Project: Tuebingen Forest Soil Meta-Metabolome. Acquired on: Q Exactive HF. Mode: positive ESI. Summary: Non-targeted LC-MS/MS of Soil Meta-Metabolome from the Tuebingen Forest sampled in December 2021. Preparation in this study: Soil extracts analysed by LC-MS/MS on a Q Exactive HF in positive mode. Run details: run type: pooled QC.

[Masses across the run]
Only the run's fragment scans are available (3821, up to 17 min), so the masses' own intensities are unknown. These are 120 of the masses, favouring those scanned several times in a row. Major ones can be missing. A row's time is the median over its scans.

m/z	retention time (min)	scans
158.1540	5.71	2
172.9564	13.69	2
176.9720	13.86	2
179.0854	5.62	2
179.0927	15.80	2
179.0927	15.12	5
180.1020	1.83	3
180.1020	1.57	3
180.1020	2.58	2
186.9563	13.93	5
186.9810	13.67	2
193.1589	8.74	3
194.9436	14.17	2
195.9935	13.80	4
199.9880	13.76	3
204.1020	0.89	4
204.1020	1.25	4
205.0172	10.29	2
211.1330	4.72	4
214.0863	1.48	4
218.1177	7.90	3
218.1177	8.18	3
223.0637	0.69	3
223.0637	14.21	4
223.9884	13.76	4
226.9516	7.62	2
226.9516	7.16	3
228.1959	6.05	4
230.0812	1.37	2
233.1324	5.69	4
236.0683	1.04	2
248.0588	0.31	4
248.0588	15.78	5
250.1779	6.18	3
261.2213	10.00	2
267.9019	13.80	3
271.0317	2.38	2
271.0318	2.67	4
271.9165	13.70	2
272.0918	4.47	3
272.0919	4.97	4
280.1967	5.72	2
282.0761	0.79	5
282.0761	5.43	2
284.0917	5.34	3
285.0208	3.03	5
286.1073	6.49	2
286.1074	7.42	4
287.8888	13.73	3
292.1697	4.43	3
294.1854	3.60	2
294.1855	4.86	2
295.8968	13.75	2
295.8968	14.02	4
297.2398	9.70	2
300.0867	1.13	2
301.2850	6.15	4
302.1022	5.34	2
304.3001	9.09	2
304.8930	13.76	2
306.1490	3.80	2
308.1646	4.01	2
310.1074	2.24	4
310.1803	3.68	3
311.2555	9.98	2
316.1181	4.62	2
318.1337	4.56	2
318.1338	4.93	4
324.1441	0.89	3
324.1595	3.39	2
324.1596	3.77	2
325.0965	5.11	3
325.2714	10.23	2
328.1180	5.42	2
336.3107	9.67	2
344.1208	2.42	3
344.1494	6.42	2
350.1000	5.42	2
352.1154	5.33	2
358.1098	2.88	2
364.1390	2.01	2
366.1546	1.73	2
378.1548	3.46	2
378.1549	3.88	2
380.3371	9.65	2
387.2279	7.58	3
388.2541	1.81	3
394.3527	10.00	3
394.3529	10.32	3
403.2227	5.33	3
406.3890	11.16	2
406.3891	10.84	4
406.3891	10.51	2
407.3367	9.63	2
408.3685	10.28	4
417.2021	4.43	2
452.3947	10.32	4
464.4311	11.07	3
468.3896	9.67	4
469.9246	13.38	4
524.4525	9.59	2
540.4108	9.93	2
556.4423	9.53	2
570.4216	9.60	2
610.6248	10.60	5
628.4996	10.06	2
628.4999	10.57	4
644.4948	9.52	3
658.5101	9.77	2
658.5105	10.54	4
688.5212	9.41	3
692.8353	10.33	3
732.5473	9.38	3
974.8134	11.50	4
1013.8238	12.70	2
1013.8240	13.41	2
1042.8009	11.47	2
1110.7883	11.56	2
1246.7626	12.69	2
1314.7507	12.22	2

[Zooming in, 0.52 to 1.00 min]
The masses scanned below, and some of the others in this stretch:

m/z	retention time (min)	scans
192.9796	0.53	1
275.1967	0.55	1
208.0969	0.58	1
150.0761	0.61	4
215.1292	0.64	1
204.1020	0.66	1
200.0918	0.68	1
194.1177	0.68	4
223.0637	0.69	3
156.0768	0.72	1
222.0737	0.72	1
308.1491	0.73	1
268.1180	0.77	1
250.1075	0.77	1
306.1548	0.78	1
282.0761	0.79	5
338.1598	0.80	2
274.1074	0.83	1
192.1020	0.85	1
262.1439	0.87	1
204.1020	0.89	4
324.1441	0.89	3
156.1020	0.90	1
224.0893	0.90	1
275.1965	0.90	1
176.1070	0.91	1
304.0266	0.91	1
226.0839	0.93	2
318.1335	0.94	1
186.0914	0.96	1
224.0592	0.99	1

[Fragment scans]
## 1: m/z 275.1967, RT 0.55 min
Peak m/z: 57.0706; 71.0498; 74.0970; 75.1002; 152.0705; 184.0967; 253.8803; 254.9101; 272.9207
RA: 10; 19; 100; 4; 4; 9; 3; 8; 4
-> Ion C13H27N2O4+, likely [M+H]+ of C13H26N2O4; structure open.
Peak assignments:
74.0970 C4H12N+
71.0498 C4H7O+
57.0706 C4H9+
Chance of each structure for C13H26N2O4 [M+H]+:
Tybamate, CCCCNC(=O)OCC(C)(CCC)COC(N)=O (21%)
CC(C)CNC(=O)CCNC(=O)C(O)C(C)(C)CO (4%)
other (75%)

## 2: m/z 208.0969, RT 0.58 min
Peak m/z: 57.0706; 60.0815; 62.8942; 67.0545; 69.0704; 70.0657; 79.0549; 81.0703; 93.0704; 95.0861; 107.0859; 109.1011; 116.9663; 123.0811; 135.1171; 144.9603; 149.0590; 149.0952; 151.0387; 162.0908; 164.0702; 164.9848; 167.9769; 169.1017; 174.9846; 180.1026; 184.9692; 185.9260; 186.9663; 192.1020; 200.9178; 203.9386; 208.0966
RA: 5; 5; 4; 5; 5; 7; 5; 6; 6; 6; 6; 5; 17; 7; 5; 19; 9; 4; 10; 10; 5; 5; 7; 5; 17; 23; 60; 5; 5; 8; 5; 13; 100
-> Tentative composition C11H14NO3+.

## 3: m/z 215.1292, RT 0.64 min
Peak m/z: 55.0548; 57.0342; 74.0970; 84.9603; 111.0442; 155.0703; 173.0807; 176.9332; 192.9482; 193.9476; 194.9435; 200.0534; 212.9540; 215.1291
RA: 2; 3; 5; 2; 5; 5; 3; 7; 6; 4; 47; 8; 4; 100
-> Low-mass fragments fit 155.0703 C8H11O3+, 111.0442 C6H7O2+, 74.0970 C4H12N+. No formula scored well. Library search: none.

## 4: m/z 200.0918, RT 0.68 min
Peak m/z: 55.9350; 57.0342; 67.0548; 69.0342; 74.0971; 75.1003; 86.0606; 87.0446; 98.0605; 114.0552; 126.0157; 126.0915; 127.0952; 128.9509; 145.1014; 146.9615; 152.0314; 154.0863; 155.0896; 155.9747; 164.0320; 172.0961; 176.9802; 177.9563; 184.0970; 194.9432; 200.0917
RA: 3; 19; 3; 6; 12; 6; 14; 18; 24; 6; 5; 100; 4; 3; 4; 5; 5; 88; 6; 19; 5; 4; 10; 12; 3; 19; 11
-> Ion C9H14NO4+, likely [M+H]+ of C9H13NO4; structure open.
Peak assignments:
200.0917 precursor
172.0961 C8H14NO3+ loss of CO
154.0863 C8H12NO2+ loss of CH2O2
126.0915 C7H12NO+ loss of C2H2O3
114.0552 C5H8NO2+ loss of C4H6O2
98.0605 C5H8NO+
87.0446 C4H7O2+
86.0606 C4H8NO+
69.0342 C4H5O+
57.0342 C3H5O+
Chance of each structure for C9H13NO4 [M+H]+:
4-(2,6-dioxopiperidin-1-yl)butanoic acid, O=C(O)CCCN1C(=O)CCCC1=O (12%)
other (88%)

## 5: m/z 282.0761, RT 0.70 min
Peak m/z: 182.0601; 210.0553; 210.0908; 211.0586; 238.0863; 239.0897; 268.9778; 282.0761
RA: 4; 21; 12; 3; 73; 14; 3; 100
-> Ion C16H12NO4+, likely [M+H]+ of C16H11NO4; structure open.
Peak assignments:
282.0761 precursor
238.0863 C15H12NO2+ loss of CO2
210.0908 C14H12NO+ loss of C2O3
210.0553 C13H8NO2+ loss of C3H4O2
182.0601 C12H8NO+

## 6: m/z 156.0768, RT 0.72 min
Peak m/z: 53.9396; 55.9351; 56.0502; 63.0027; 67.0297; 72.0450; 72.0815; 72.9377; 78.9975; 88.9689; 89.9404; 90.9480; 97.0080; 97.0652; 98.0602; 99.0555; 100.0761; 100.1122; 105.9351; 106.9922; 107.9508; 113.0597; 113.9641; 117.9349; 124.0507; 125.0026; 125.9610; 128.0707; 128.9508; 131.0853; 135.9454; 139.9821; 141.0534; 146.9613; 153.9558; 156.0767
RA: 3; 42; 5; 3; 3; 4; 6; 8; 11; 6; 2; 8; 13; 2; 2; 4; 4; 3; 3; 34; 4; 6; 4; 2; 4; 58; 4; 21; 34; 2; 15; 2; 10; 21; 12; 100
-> Tentative composition C6H10N3O2+. This spectrum alone may not be enough to confirm it. Some main peaks are unassigned, so the spectrum may be mixed.

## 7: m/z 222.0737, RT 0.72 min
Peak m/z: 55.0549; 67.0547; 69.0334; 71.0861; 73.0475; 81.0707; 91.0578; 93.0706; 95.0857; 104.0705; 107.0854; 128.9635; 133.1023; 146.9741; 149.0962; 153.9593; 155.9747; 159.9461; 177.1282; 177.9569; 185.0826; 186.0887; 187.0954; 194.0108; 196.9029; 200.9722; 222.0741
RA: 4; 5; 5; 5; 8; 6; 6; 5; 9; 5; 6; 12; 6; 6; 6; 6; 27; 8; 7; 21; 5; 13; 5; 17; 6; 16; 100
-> Appears at about the same time as scan 4, and together they fit one molecule, C9H13NO4, as [M+H]+ there and [M+Na]+ here. That would make the ion C9H13NNaO4+.

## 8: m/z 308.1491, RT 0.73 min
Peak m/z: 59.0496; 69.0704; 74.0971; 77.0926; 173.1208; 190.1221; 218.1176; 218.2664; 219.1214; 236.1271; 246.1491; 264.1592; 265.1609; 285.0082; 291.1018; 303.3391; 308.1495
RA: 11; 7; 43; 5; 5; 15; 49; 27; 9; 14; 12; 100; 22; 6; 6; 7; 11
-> Ion C16H22NO5+, likely [M+H]+ of C16H21NO5; structure open.
Peak assignments:
308.1495 precursor
264.1592 C15H22NO3+ loss of CO2
246.1491 C15H20NO2+ loss of CH2O3
218.1176 C13H16NO2+ loss of C3H6O3
190.1221 C12H16NO+
74.0971 C4H12N+
69.0704 C5H9+
59.0496 C3H7O+

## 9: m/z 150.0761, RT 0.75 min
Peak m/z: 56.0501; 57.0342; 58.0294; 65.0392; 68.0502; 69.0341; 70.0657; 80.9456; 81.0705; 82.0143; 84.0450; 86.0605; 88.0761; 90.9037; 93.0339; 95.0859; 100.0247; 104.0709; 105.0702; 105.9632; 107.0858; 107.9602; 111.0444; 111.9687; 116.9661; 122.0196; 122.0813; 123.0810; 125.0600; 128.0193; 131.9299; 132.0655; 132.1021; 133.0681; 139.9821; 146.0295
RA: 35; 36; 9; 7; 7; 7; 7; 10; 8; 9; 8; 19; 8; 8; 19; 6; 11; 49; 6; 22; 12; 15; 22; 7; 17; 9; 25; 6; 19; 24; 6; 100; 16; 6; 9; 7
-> Ion C5H12NO4+, likely [M+H]+ of C5H11NO4; structure open.
Peak assignments:
132.0655 C5H10NO3+ loss of H2O
122.0813 C4H12NO3+ loss of CO
104.0709 C4H10NO2+ loss of CH2O2
88.0761 C4H10NO+ loss of CH2O3
86.0605 C4H8NO+ loss of CH2O2 + H2O
84.0450 C4H6NO+
70.0657 C4H8N+ loss of CH4O4
69.0341 C4H5O+
68.0502 C4H6N+
58.0294 C2H4NO+ loss of C3H8O3
57.0342 C3H5O+ loss of C2H7NO3
56.0501 C3H6N+ loss of C2H6O4

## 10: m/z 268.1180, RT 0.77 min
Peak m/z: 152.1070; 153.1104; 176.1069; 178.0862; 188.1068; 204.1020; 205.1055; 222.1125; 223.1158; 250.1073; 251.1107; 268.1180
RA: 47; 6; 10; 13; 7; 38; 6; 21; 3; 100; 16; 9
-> Ion C13H18NO5+, likely [M+H]+ of C13H17NO5; structure open.
Peak assignments:
268.1180 precursor
250.1073 C13H16NO4+ loss of H2O
222.1125 C12H16NO3+ loss of CH2O2
204.1020 C12H14NO2+ loss of CH2O2 + H2O
188.1068 C12H14NO+ loss of CH4O4
178.0862 C10H12NO2+ loss of C3H6O3
176.1069 C11H14NO+ loss of C2H4O4
152.1070 C9H14NO+

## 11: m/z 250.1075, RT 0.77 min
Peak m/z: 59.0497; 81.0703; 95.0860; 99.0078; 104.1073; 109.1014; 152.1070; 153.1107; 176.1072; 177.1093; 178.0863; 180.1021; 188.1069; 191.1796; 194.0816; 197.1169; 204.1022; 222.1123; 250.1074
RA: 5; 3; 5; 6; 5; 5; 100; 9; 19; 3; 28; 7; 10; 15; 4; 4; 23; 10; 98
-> Appears at about the same time as scan 10, and the two masses fit one molecule, C13H17NO5, as [M+H]+ there and [M+H-H2O]+ here. The ion is then C13H16NO4+.
Peak assignments:
250.1074 precursor
222.1123 C12H16NO3+ loss of CO
204.1022 C12H14NO2+ loss of CH2O2
188.1069 C12H14NO+ loss of CH2O3
180.1021 C10H14NO2+ loss of C3H2O2
178.0863 C10H12NO2+ loss of C3H4O2
176.1072 C11H14NO+ loss of C2H2O3
152.1070 C9H14NO+ loss of C4H2O3
109.1014 C8H13+
99.0078 C4H3O3+
95.0860 C7H11+
59.0497 C3H7O+

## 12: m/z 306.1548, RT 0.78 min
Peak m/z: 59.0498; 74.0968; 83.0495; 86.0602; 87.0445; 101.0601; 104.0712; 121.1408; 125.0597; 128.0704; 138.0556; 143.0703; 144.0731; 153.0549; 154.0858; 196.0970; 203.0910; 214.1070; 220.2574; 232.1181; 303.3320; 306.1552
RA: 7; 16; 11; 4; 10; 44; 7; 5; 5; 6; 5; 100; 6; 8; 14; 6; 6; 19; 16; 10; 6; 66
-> Tentative formulas, best first: C13H24NO7+ 0.62. Under C13H24NO7+: assigned ions: 232.1181 C10H18NO5+, 214.1070 C10H16NO4+, 203.0910 C9H15O5+, 196.0970 C10H14NO3+, 154.0858 C8H12NO2+, 153.0549 C8H9O3+, 143.0703 C7H11O3+, 125.0597 C7H9O2+, 101.0601 C5H9O2+, 87.0445 C4H7O2+, 83.0495 C5H7O+, 59.0498 C3H7O+. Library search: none.

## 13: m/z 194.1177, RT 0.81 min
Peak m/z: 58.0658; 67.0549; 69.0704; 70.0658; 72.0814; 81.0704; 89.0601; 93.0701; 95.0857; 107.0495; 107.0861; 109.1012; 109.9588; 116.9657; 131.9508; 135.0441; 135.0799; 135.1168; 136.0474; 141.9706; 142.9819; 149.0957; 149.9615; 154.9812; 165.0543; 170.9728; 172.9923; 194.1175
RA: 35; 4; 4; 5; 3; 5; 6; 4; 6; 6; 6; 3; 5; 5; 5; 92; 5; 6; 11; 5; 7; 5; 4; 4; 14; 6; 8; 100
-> Ion C11H16NO2+, likely [M+H]+ of C11H15NO2; structure open.
Peak assignments:
194.1175 precursor
149.0957 C10H13O+ loss of CH3NO
135.1168 C10H15+ loss of CHNO2
135.0799 C9H11O+ loss of C2H5NO
135.0441 C8H7O2+ loss of C3H9N
107.0861 C8H11+ loss of C3H5NO2
107.0495 C7H7O+ loss of C4H9NO
95.0857 C7H11+ loss of C4H5NO2
93.0701 C7H9+
81.0704 C6H9+
70.0658 C4H8N+
69.0704 C5H9+
58.0658 C3H8N+
Chance of each structure for C11H15NO2 [M+H]+:
Butyl 4-aminobenzoate, CCCCOC(=O)c1ccc(N)cc1 (25%)
4-(propylaminomethyl)benzoic acid, CCCNCc1ccc(C(=O)O)cc1 (3%)
CNC(C)Cc1cccc(C(=O)O)c1 (in silico) (3%)
other (69%)

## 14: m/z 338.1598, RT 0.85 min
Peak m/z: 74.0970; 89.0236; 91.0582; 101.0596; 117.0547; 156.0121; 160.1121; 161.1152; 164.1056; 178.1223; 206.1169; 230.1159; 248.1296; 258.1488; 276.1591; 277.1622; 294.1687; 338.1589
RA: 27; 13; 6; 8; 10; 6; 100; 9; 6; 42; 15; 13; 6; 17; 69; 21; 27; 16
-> Ion C17H24NO6+, likely [M+H]+ of C17H23NO6; structure open.
Peak assignments:
338.1589 precursor
276.1591 C16H22NO3+ loss of CH2O3
258.1488 C16H20NO2+ loss of CH4O4
206.1169 C12H16NO2+
178.1223 C11H16NO+
160.1121 C11H14N+
117.0547 C5H9O3+
101.0596 C5H9O2+
89.0236 C3H5O3+
74.0970 C4H12N+

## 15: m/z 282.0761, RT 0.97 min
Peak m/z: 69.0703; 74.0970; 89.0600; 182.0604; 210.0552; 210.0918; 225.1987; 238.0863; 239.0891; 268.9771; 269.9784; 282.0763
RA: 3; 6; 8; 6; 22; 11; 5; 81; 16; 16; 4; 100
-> The ion is C16H12NO4+.
Peak assignments:
282.0763 precursor
238.0863 C15H12NO2+ loss of CO2
210.0918 C14H12NO+ loss of C2O3
210.0552 C13H8NO2+ loss of C3H4O2
182.0604 C12H8NO+

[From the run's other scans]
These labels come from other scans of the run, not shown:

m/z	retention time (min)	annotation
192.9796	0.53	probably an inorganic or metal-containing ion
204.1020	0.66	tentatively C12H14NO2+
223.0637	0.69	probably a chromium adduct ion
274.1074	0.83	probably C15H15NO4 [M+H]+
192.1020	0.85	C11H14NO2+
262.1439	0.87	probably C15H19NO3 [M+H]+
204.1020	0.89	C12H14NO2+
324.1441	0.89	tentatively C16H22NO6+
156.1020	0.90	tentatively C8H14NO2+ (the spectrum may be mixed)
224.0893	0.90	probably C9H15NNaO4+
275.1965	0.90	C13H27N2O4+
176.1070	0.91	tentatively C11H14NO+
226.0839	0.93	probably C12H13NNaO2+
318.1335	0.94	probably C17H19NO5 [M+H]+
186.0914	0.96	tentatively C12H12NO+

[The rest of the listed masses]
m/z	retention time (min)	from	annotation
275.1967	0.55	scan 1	probably C13H26N2O4 [M+H]+
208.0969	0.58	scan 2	tentatively C11H14NO3+
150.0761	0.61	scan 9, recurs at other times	probably C5H11NO4 [M+H]+ (perhaps background, or a peak's tail)
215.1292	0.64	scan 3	not assigned
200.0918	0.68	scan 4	probably C9H13NO4 [M+H]+
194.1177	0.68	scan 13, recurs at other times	probably C11H15NO2 [M+H]+ (perhaps background, or a peak's tail)
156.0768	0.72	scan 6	tentatively C6H10N3O2+ (the spectrum may be mixed)
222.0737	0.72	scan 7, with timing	probably [M+Na]+ of the molecule that gives 200.0918 (C9H13NO4)
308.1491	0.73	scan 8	probably C16H21NO5 [M+H]+
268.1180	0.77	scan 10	probably C13H17NO5 [M+H]+
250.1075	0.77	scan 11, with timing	probably [M+H-H2O]+ of the molecule that gives 268.1180 (C13H17NO5)
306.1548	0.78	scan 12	not assigned
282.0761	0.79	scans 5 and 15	probably C16H11NO4 [M+H]+
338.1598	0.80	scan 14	probably C17H23NO6 [M+H]+
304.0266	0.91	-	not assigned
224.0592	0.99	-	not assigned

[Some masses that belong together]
- At 0.68 min, 2 masses probably come from one molecule, C9H13NO4: 200.0918 [M+H]+ and 222.0737 [M+Na]+.
- At 0.77 min, 2 masses probably come from one molecule, C13H17NO5: 268.1180 [M+H]+ and 250.1075 [M+H-H2O]+.